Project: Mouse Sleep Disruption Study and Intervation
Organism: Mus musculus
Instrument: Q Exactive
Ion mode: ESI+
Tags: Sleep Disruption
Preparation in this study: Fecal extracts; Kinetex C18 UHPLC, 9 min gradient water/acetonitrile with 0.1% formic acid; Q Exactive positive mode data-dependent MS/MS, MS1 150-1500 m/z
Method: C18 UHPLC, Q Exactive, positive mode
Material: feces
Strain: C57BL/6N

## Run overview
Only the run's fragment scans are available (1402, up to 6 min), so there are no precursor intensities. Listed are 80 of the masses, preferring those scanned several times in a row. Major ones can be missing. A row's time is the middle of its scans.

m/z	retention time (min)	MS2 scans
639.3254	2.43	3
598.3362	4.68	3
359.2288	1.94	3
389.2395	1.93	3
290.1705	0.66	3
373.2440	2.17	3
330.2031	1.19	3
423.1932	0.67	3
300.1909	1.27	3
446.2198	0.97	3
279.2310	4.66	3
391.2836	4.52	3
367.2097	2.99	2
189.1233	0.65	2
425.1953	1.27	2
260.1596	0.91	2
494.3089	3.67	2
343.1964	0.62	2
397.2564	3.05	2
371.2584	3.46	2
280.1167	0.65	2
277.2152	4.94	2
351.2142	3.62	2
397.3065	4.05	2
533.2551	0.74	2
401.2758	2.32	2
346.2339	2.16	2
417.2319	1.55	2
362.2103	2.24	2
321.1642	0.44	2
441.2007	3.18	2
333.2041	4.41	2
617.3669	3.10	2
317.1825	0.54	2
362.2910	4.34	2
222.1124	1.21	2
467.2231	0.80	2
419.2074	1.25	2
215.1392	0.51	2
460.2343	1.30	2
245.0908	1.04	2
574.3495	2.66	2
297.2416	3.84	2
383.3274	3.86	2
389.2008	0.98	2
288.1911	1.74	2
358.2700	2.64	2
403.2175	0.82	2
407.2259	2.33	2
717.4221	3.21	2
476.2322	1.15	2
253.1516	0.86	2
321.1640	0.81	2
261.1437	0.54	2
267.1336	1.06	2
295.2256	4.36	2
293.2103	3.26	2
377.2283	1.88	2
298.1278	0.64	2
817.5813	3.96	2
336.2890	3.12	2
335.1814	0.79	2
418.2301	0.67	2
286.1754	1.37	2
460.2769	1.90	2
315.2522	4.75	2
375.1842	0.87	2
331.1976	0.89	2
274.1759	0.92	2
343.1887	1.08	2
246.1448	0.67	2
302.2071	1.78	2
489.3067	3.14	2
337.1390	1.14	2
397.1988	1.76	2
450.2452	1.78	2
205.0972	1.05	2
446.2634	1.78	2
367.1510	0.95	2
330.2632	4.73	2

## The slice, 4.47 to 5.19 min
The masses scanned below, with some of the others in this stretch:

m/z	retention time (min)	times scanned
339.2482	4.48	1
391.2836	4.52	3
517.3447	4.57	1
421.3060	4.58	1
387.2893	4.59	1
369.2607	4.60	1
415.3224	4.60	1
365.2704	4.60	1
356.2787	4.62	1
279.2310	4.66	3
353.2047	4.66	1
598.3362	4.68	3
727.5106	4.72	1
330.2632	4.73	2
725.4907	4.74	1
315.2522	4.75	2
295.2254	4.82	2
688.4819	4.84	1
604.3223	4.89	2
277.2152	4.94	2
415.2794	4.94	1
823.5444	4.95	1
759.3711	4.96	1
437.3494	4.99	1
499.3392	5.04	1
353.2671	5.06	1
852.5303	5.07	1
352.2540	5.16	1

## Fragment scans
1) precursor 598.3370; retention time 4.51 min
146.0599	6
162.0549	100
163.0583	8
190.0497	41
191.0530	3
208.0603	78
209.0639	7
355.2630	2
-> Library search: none. Candidate ion formulas, none certain: C31H52NO8S+, score 0.12.

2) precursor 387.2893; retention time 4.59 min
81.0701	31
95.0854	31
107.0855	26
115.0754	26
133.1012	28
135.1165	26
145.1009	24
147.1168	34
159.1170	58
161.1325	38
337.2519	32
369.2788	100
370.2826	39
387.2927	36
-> [M+H-2H2O]+ of C25H42O5; probably COC(=O)CCC(C)C1CCC2C3C(O)C(O)C4CC(O)CCC4(C)C3CCC12C or a near isomer. Class: Steroids and steroid derivatives.
Peaks: m/z 81.0701 C6H9+; m/z 95.0854 C7H11+; m/z 107.0855 C8H11+; m/z 115.0754 C6H11O2+; m/z 133.1012 C10H13+; m/z 135.1165 C10H15+; m/z 145.1009 C11H13+; m/z 147.1168 C11H15+; m/z 159.1170 C12H15+; m/z 161.1325 C12H17+; m/z 337.2519 C24H33O+; m/z 369.2788 C25H37O2+; m/z 387.2927 precursor
Chance of each structure: COC(=O)CCC(C)C1CCC2C3C(O)C(O)C4CC(O)CCC4(C)C3CCC12C as [M+H-2H2O]+ 0.23; COC(=O)CCC(C)C1CCC2C3C(O)CC4(O)CC(O)CCC4(C)C3CCC12C as [M+H-2H2O]+ 0.08; COC(=O)CCC(C)C1CCC2C3CC(=O)C4CC(O)CCC4(C)C3CCC12C as [M+H-H2O]+ 0.04; something else 0.65

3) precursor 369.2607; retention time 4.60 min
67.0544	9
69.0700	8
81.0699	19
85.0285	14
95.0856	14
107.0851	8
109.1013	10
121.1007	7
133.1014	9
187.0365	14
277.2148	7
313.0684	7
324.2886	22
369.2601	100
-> Ion formula probably C19H38NaO5+.
Peaks: m/z 67.0544 C5H7+; m/z 69.0700 C5H9+; m/z 81.0699 C6H9+; m/z 85.0285 C4H5O2+; m/z 95.0856 C7H11+; m/z 107.0851 C8H11+; m/z 109.1013 C8H13+; m/z 121.1007 C9H13+; m/z 133.1014 C10H13+; m/z 369.2601 precursor

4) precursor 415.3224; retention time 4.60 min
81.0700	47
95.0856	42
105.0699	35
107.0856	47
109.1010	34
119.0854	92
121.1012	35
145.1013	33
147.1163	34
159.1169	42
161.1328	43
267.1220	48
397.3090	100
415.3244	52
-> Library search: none. No confident formula. Low-mass fragments fit 161.1328 C12H17+, 159.1169 C12H15+, 147.1163 C11H15+, 145.1013 C11H13+, 121.1012 C9H13+, 119.0854 C9H11+, 109.1010 C8H13+, 107.0856 C8H11+, 105.0699 C8H9+, 95.0856 C7H11+, 81.0700 C6H9+.

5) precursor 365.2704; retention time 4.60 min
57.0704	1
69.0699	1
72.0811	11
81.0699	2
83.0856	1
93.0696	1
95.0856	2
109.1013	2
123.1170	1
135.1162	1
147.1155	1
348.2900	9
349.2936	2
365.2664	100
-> Ion formula probably C22H37O4+. A better scan would help confirm this.

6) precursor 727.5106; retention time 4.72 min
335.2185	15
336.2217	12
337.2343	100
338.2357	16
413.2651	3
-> Ion formula probably C42H72NaO8+.
Peaks: m/z 335.2185 C18H32NaO4+; m/z 337.2343 C18H34NaO4+

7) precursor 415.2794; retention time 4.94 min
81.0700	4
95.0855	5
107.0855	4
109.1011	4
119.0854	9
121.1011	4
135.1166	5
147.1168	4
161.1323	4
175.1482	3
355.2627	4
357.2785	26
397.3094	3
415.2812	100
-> [M+Na]+ of C24H40O4; probably ChenoDeoxyCholic acid, CC(CCC(=O)O)C1CCC2C3C(O)CC4CC(O)CCC4(C)C3CCC12C or a near isomer. Class: Steroids and steroid derivatives.
Peaks: m/z 81.0700 C6H9+; m/z 95.0855 C7H11+; m/z 107.0855 C8H11+; m/z 109.1011 C8H13+; m/z 119.0854 C9H11+; m/z 121.1011 C9H13+; m/z 135.1166 C10H15+; m/z 147.1168 C11H15+; m/z 161.1323 C12H17+; m/z 175.1482 C13H19+; m/z 415.2812 precursor

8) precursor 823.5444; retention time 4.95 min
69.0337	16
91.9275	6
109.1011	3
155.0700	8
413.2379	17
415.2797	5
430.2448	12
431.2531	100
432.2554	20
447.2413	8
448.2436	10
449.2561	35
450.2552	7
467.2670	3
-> Elutes with scan 7, and together they fit one molecule, C24H40O4, as [M+Na]+ there and [2M+K]+ here. That would make the ion C48H80KO8+.
Peaks: m/z 69.0337 C4H5O+; m/z 155.0700 C8H11O3+; m/z 415.2797 C21H44KO5+; m/z 430.2448 C24H39KO4+•; m/z 431.2531 C24H40KO4+; m/z 449.2561 C25H37O7+

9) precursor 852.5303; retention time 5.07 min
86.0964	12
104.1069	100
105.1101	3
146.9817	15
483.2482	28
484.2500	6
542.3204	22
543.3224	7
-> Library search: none. No confident formula. Low-mass fragments fit 104.1069 C5H14NO+, 86.0964 C5H12N+. Possible markers: 104.1069 (choline).

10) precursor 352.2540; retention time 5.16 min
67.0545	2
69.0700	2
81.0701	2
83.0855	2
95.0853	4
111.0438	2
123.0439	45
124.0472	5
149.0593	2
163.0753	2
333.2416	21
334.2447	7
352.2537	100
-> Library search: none. No confident formula. Low-mass fragments fit 95.0853 C7H11+, 81.0701 C6H9+.

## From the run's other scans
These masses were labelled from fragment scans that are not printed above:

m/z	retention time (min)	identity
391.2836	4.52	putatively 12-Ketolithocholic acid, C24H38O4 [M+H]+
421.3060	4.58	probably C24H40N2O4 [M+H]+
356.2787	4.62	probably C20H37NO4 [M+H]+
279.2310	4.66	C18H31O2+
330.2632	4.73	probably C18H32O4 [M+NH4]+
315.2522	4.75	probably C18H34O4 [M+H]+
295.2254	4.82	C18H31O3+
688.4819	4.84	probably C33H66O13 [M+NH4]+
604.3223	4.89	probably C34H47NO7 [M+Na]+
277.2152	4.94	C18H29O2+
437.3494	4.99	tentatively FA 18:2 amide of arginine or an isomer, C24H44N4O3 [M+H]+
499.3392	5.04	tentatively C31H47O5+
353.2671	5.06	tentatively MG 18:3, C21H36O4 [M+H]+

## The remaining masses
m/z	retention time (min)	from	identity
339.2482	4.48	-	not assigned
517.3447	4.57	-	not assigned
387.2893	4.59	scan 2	likely COC(=O)CCC(C)C1CCC2C3C(O)C(O)C4CC(O)CCC4(C)C3CCC12C or an isomer, C25H42O5 [M+H-2H2O]+
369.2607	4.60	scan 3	tentatively C19H38NaO5+
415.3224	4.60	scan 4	not assigned
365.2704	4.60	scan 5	tentatively C22H37O4+
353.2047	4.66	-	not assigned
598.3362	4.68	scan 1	not assigned
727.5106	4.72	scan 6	tentatively C42H72NaO8+
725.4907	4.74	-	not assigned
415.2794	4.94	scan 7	likely ChenoDeoxyCholic acid or an isomer, C24H40O4 [M+Na]+
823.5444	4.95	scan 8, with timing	probably [2M+K]+ of the molecule that gives 415.2794 (likely ChenoDeoxyCholic acid or an isomer)
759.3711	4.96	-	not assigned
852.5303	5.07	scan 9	not assigned
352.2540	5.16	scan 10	not assigned

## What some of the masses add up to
- At 4.94 min, 2 masses probably come from one molecule, likely ChenoDeoxyCholic acid or an isomer (C24H40O4): 415.2794 [M+Na]+ and 823.5444 [2M+K]+.